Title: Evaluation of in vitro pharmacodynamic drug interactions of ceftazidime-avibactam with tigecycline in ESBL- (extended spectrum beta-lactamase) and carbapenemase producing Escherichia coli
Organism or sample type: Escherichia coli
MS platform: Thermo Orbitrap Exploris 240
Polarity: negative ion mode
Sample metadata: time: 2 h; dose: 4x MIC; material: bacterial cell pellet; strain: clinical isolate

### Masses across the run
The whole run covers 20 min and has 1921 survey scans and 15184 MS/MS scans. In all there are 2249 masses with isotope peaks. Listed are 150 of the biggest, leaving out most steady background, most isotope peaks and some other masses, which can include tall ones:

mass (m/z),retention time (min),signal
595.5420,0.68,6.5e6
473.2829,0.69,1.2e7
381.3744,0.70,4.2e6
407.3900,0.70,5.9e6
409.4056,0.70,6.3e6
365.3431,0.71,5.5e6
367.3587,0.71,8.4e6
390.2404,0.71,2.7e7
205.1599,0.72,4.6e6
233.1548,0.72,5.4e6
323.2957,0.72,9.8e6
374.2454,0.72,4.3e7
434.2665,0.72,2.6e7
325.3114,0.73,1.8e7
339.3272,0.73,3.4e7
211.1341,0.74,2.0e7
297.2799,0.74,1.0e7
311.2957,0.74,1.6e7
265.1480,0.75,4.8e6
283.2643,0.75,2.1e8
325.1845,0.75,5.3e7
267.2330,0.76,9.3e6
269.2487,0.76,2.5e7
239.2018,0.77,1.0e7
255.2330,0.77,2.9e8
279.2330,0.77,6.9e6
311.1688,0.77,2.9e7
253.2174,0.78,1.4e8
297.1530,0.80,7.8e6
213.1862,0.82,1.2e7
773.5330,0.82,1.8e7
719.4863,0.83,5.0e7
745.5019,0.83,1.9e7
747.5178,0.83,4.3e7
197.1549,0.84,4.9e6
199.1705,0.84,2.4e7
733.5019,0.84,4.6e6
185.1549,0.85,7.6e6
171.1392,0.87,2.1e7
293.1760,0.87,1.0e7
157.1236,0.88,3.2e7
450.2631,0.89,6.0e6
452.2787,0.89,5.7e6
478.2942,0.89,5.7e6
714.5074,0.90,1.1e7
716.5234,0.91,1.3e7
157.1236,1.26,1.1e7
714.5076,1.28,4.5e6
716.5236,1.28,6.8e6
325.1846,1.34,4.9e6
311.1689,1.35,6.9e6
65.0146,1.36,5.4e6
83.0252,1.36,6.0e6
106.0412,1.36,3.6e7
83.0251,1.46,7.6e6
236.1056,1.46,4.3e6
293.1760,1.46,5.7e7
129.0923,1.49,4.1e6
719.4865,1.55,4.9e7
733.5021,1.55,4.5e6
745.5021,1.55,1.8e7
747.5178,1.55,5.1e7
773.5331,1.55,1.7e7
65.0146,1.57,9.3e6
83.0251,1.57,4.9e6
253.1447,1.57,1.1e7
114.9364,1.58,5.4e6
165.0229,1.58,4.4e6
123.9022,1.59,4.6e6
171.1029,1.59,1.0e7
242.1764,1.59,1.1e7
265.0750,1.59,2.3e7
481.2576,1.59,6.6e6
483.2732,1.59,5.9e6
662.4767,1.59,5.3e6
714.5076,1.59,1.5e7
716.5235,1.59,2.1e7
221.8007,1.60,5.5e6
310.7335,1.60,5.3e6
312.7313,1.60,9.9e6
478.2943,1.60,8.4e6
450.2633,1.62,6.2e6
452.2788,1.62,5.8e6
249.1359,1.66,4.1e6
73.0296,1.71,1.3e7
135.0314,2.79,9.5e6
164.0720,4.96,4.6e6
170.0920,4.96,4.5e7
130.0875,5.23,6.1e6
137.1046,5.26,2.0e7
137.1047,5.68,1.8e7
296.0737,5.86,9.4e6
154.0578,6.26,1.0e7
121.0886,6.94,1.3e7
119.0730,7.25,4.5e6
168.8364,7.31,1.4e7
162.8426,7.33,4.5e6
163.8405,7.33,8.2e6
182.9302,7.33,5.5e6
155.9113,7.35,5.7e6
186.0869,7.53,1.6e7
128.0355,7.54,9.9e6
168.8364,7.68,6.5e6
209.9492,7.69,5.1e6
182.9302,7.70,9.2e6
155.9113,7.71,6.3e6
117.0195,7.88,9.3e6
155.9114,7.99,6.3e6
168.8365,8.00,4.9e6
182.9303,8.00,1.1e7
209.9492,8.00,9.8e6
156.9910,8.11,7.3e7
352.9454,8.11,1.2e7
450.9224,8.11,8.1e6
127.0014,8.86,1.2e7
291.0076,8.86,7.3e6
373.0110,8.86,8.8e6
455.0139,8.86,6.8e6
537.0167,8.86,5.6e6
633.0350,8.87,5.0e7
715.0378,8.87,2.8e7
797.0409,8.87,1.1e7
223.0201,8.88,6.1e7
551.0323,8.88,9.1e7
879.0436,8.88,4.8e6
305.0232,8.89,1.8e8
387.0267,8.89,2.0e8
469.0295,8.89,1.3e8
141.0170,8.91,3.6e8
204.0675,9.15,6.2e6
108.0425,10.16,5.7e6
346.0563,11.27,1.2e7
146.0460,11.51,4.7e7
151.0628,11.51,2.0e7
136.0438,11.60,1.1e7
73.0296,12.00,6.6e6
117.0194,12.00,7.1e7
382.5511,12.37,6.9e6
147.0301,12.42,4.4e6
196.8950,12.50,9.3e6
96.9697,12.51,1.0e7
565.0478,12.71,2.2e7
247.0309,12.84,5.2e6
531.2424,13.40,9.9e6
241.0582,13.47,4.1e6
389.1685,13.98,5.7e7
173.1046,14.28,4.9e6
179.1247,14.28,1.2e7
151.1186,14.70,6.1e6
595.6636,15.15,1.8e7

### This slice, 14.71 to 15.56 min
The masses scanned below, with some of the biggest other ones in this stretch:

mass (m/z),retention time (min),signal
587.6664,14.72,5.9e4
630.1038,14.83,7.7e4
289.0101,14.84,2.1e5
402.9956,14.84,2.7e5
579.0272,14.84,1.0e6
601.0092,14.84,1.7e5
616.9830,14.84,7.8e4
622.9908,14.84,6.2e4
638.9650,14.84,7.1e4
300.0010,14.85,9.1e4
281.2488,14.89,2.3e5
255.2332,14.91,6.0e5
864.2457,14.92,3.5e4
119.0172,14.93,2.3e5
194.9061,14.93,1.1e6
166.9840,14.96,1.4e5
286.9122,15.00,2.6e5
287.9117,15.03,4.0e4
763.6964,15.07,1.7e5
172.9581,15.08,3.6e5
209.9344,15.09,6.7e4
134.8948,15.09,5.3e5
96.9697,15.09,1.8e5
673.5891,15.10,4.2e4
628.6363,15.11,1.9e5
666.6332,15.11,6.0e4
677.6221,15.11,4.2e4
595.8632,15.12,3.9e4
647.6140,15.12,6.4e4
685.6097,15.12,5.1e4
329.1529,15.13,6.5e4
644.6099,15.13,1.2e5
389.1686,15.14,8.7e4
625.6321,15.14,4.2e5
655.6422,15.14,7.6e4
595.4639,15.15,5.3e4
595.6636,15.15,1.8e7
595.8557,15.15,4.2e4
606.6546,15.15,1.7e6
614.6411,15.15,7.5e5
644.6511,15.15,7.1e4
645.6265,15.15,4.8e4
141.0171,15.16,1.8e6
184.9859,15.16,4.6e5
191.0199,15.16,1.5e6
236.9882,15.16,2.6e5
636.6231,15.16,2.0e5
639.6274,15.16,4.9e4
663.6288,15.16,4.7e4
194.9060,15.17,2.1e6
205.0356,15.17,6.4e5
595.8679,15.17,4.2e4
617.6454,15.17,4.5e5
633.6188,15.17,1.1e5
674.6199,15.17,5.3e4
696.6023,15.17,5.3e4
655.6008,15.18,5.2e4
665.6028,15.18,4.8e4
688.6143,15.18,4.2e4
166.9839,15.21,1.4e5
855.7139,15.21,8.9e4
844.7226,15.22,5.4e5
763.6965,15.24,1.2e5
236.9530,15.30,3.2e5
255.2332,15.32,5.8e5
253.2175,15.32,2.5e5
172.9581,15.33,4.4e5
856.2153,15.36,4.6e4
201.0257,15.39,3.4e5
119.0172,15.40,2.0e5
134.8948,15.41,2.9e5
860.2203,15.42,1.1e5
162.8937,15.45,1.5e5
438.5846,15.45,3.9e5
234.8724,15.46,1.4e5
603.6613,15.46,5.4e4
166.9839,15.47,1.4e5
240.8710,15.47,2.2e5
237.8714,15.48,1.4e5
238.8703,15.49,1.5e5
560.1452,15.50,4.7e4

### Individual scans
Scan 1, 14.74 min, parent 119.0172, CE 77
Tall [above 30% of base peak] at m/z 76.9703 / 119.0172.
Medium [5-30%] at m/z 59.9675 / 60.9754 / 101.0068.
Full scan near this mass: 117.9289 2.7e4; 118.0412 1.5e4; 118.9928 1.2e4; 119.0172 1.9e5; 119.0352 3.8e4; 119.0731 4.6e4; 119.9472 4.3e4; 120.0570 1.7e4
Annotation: Best ion formula, uncertain: C4H7O2S-. Likely class: Sulfonyls.
Peaks:
  60.9754 = CHOS- (C3H6O lost)
  76.9703 = CHO2S- (C3H6 lost)
  101.0068 = C4H5OS- (H2O lost)
  119.0172 = C4H7O2S- (precursor)

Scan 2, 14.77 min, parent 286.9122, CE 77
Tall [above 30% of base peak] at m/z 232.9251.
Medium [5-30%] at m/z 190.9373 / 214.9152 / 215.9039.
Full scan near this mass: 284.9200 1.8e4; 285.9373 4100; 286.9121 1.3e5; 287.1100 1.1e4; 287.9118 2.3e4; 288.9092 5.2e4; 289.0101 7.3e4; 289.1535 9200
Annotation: Reads as inorganic or metal-containing ion.

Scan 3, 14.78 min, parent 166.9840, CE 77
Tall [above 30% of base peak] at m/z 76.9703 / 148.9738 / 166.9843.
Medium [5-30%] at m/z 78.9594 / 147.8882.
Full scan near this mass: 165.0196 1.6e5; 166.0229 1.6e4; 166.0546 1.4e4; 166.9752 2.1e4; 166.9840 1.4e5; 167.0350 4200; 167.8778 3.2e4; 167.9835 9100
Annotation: Reads as inorganic or metal-containing ion.

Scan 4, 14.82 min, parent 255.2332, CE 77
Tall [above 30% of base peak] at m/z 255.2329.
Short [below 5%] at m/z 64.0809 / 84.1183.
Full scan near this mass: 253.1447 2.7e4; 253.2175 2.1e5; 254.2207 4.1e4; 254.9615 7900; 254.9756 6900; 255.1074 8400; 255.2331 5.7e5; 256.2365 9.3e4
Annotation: Best ion formula, uncertain: C16H31O2-. A better scan would help confirm this.

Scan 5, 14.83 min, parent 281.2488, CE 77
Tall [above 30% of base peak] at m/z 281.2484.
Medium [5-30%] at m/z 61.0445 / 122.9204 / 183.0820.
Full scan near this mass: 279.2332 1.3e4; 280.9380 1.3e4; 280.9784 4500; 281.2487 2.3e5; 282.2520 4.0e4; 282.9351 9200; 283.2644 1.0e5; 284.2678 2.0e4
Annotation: Composition C18H33O2-; not identified further.

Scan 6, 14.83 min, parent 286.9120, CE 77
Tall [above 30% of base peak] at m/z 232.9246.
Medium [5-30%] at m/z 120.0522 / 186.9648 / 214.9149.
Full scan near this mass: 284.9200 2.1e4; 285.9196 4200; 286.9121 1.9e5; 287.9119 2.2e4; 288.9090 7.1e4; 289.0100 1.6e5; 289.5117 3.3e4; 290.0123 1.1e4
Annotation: Reads as inorganic or metal-containing ion.

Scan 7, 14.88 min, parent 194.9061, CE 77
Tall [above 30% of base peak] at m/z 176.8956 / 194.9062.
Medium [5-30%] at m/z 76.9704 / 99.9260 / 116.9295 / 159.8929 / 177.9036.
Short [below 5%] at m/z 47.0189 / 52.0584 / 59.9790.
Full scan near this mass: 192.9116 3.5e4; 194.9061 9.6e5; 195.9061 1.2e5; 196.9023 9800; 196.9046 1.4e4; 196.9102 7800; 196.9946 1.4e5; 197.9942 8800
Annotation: Reads as inorganic or metal-containing ion.

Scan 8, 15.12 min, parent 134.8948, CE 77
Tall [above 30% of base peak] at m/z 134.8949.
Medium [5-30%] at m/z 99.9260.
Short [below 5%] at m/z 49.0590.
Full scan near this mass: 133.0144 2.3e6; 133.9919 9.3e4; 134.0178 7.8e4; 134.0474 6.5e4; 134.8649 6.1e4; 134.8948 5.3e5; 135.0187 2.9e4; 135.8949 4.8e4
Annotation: Reads as inorganic or metal-containing ion. A better scan would help confirm this.

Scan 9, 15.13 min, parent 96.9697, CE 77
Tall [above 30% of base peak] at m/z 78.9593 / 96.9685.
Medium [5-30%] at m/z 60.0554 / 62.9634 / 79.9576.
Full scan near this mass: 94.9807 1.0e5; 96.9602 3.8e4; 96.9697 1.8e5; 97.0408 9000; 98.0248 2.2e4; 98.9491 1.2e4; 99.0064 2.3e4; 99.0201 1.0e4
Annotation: Best ion formula, uncertain: CH2ClO3-. A better scan would help confirm this.
Chance of each structure for CH3ClO3 [M-H]-:
  chloromethanetriol, OC(O)(O)Cl (21%)
  something else (79%)
Peaks:
  78.9593 = CClO2- (H2O lost)

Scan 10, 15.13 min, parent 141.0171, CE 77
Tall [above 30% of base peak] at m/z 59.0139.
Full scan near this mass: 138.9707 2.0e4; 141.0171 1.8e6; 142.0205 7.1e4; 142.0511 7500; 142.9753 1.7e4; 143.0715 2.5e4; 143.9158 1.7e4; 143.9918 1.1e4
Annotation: Reads as salt cluster ion (C4H6O4Na-). A better scan would help confirm this.

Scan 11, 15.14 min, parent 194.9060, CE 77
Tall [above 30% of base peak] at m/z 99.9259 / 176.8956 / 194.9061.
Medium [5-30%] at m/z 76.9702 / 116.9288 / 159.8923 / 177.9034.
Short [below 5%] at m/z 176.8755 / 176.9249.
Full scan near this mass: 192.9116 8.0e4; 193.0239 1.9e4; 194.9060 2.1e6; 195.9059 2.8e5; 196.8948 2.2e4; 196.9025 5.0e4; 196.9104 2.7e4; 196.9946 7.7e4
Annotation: Reads as inorganic or metal-containing ion.

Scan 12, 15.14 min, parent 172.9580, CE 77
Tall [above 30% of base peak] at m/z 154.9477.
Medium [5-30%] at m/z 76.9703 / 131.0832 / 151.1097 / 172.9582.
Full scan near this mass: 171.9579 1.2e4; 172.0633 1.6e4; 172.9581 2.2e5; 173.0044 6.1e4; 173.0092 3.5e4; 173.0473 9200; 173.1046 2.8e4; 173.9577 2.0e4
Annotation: Best ion formula, uncertain: C2H5O5S2-. A better scan would help confirm this.
Peaks:
  76.9703 = CHO2S- (CH4O3S lost)
  154.9477 = C2H3O4S2- (H2O lost)
  172.9582 = C2H5O5S2- (precursor)

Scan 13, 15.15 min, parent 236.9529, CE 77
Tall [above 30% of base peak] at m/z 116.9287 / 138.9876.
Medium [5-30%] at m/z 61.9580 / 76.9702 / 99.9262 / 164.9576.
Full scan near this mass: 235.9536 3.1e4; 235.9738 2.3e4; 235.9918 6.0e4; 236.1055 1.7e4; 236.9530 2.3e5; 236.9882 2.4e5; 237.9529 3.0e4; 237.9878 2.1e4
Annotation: Reads as inorganic or metal-containing ion. The spectrum may be mixed.

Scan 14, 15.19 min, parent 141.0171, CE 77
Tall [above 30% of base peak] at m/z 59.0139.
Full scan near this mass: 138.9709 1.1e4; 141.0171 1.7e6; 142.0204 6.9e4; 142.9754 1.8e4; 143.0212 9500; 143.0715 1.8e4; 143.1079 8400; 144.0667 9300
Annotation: Reads as salt cluster ion (C4H6O4Na-). A better scan would help confirm this.

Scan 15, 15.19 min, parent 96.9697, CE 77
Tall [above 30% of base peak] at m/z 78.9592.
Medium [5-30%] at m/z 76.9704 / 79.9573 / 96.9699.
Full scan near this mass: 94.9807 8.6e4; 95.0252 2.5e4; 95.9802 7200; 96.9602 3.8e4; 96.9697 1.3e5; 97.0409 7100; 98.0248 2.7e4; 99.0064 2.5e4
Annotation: Best ion formula, uncertain: CH2ClO3-. A better scan would help confirm this.
Chance of each structure for CH3ClO3 [M-H]-:
  chloromethanetriol, OC(O)(O)Cl (21%)
  something else (79%)
Peaks:
  78.9592 = CClO2- (H2O lost)
  96.9699 = CH2ClO3- (precursor)

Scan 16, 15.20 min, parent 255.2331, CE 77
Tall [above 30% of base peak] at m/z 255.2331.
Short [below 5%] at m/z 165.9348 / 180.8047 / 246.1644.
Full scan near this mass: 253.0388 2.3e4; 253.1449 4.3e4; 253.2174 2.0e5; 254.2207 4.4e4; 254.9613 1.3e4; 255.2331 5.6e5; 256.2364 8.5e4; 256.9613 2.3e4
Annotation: Composition C16H31O2-; not identified further.

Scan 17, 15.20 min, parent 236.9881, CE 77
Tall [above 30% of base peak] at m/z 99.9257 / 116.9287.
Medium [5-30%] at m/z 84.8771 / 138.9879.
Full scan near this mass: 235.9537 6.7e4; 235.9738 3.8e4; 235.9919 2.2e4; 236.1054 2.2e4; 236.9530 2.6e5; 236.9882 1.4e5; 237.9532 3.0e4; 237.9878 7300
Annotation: Reads as inorganic or metal-containing ion. The spectrum may be mixed.

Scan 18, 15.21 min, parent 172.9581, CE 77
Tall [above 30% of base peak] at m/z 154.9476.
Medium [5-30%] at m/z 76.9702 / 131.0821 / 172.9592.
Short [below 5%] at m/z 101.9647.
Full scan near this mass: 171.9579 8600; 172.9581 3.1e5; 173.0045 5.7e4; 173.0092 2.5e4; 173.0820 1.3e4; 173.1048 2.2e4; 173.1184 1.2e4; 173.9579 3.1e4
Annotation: Best ion formula, uncertain: C2H5O5S2-. A better scan would help confirm this.
Peaks:
  76.9702 = CHO2S- (CH4O3S lost)
  154.9476 = C2H3O4S2- (H2O lost)
  172.9592 = C2H5O5S2- (precursor)

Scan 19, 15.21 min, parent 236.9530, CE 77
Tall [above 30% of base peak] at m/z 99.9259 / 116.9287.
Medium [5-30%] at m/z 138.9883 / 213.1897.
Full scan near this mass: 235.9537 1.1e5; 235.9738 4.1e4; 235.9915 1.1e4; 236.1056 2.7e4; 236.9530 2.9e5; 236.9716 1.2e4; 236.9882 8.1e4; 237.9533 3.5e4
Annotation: Reads as inorganic or metal-containing ion.

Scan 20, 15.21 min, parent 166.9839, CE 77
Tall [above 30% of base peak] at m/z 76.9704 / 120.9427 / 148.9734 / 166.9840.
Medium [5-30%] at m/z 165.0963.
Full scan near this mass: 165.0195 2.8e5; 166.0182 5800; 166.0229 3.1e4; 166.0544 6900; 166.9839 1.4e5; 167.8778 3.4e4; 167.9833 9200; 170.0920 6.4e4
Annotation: Reads as inorganic or metal-containing ion.

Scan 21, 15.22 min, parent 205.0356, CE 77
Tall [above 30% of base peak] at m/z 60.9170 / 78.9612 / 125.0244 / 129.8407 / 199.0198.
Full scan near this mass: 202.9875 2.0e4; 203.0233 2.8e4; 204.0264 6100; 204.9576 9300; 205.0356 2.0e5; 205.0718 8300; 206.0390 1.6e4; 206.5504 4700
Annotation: Likely formula C7H10O7 ([M-H]-, ion C7H9O7-). Some main peaks are unassigned, so the spectrum may be mixed.

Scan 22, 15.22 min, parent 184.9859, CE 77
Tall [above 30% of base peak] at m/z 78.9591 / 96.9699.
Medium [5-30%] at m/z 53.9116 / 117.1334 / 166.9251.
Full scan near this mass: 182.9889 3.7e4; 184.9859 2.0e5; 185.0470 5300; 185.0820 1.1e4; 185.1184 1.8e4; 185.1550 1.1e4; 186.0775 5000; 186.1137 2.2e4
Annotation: Tentatively 3-phosphoglyceric acid, O=C(O)C(O)COP(=O)(O)O or a related isomer (C3H7O7P, [M-H]-).
Chance of each structure for C3H7O7P [M-H]-:
  3-phosphoglyceric acid, O=C(O)C(O)COP(=O)(O)O (41%)
  2-phosphoglyceric acid, O=C(O)C(CO)OP(=O)(O)O (25%)
  something else (34%)
Peaks:
  78.9591 = O3P-
  96.9699 = H2O4P- (C3H4O3 lost)

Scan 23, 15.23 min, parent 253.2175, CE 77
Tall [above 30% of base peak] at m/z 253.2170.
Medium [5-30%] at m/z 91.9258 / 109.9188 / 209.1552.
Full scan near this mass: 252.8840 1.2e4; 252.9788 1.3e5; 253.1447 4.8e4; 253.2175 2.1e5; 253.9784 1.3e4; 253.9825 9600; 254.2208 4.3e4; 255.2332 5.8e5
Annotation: Likely formula C16H30O2 ([M-H]-, ion C16H29O2-).

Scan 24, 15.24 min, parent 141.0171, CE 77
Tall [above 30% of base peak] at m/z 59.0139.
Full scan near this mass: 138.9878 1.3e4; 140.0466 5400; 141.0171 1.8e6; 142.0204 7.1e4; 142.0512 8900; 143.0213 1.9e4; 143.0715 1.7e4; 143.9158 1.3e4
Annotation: Reads as salt cluster ion (C4H6O4Na-). A better scan would help confirm this.

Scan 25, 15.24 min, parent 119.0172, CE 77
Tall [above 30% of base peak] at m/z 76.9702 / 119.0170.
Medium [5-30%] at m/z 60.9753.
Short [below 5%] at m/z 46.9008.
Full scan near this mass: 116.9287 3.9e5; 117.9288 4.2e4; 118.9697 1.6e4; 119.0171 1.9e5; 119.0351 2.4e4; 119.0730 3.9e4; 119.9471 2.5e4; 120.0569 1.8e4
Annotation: Best ion formula, uncertain: C4H7O2S-.
Peaks:
  60.9753 = CHOS- (C3H6O lost)
  76.9702 = CHO2S- (C3H6 lost)
  119.0170 = C4H7O2S- (precursor)

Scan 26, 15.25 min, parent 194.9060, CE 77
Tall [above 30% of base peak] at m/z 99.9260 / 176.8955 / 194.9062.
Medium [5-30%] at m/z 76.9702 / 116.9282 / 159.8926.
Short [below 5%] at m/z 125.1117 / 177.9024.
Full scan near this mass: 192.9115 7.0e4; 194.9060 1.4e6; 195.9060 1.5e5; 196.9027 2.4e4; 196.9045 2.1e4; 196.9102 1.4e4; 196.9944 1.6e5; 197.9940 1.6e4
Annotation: Reads as inorganic or metal-containing ion.

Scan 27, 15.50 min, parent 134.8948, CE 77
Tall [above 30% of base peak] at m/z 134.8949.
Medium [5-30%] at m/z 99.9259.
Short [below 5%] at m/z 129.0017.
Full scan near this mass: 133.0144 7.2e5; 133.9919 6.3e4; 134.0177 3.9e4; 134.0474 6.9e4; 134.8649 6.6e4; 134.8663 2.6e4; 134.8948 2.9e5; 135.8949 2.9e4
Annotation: Reads as inorganic or metal-containing ion. A better scan would help confirm this.

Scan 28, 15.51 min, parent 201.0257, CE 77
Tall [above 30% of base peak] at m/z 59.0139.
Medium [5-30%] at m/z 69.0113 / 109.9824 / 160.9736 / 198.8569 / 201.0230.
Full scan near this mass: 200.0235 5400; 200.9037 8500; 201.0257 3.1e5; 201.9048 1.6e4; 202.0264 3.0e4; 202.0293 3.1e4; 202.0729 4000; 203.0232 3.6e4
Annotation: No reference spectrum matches. Tentative formulas, best first: C5H13O4S2-, score 0.10.

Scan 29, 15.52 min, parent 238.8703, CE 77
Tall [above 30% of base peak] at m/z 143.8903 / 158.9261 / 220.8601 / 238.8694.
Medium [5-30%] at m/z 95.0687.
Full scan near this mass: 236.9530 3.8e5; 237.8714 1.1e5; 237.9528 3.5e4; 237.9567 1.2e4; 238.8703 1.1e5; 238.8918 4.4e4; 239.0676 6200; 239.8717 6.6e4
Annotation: Reads as inorganic or metal-containing ion.

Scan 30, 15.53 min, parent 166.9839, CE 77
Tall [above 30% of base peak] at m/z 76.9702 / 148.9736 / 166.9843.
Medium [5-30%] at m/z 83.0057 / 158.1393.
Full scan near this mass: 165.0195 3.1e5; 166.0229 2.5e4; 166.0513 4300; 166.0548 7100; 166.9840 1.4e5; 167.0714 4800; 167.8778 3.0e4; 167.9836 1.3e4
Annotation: Reads as inorganic or metal-containing ion.

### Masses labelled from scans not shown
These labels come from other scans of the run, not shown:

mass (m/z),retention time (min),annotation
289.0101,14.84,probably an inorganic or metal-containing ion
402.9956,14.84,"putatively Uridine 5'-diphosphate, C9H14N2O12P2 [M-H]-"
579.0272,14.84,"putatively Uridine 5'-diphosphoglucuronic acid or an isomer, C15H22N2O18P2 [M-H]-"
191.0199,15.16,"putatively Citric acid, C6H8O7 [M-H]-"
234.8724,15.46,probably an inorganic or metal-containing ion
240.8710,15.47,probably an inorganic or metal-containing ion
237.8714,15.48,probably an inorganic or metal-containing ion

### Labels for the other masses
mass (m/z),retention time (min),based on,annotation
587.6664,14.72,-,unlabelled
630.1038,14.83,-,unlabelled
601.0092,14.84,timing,probably [M+Na-2H]- of the molecule that gives 579.0272 (putatively Uridine 5'-diphosphoglucuronic acid or an isomer)
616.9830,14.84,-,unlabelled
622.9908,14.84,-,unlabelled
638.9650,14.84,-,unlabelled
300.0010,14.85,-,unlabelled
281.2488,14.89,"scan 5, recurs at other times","probably C18H33O2- (perhaps background, or a peak's tail)"
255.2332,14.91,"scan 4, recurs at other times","tentatively C16H31O2- (perhaps background, or a peak's tail)"
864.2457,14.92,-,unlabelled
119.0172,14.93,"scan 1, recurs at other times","tentatively C4H7O2S- (perhaps background, or a peak's tail)"
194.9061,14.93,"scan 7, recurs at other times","probably an inorganic or metal-containing ion (perhaps background, or a peak's tail)"
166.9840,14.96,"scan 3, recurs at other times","probably an inorganic or metal-containing ion (perhaps background, or a peak's tail)"
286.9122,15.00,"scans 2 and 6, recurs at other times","probably an inorganic or metal-containing ion (perhaps background, or a peak's tail)"
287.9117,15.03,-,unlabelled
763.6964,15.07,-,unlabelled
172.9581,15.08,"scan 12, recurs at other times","tentatively C2H5O5S2- (perhaps background, or a peak's tail)"
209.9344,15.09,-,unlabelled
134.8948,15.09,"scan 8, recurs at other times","probably an inorganic or metal-containing ion (perhaps background, or a peak's tail)"
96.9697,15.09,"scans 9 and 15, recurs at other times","tentatively CH2ClO3- (perhaps background, or a peak's tail)"
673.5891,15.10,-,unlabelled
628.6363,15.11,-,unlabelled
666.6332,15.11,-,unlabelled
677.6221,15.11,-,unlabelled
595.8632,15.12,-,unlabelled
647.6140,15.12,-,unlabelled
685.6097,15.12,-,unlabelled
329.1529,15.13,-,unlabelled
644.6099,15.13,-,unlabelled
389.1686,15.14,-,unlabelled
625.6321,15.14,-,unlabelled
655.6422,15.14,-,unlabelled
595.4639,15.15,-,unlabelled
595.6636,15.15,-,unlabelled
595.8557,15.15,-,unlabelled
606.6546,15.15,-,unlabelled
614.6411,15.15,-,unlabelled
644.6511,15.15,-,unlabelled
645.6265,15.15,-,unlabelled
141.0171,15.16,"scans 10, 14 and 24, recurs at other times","probably a salt cluster ion (perhaps background, or a peak's tail)"
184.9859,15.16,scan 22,"tentatively 3-phosphoglyceric acid or an isomer, C3H7O7P [M-H]-"
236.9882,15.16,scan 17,probably an inorganic or metal-containing ion
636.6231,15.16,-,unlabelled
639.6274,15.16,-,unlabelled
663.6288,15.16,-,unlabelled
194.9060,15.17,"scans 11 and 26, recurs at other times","probably an inorganic or metal-containing ion (perhaps background, or a peak's tail)"
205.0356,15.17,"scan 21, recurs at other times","probably C7H10O7 [M-H]- (the spectrum may be mixed) (perhaps background, or a peak's tail)"
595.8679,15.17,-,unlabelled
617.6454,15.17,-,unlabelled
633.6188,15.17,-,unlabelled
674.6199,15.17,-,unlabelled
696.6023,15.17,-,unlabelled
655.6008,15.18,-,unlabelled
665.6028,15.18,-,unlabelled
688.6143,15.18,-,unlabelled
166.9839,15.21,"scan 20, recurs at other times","probably an inorganic or metal-containing ion (perhaps background, or a peak's tail)"
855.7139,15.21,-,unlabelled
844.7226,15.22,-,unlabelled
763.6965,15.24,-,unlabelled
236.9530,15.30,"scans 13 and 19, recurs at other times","probably an inorganic or metal-containing ion (perhaps background, or a peak's tail)"
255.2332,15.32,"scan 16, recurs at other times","probably C16H31O2- (perhaps background, or a peak's tail)"
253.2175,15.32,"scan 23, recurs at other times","probably C16H30O2 [M-H]- (perhaps background, or a peak's tail)"
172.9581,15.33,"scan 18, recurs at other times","tentatively C2H5O5S2- (perhaps background, or a peak's tail)"
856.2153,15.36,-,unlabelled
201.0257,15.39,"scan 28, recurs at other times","unlabelled (perhaps background, or a peak's tail)"
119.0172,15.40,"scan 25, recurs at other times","tentatively C4H7O2S- (perhaps background, or a peak's tail)"
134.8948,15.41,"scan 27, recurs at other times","probably an inorganic or metal-containing ion (perhaps background, or a peak's tail)"
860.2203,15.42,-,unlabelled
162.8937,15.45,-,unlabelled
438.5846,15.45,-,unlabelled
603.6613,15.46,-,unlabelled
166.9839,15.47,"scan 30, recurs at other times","probably an inorganic or metal-containing ion (perhaps background, or a peak's tail)"
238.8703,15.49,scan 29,probably an inorganic or metal-containing ion
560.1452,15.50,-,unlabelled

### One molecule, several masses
- At 14.84 min, 2 masses probably come from one molecule, putatively Uridine 5'-diphosphoglucuronic acid or an isomer (C15H22N2O18P2): 579.0272 [M-H]- and 601.0092 [M+Na-2H]-.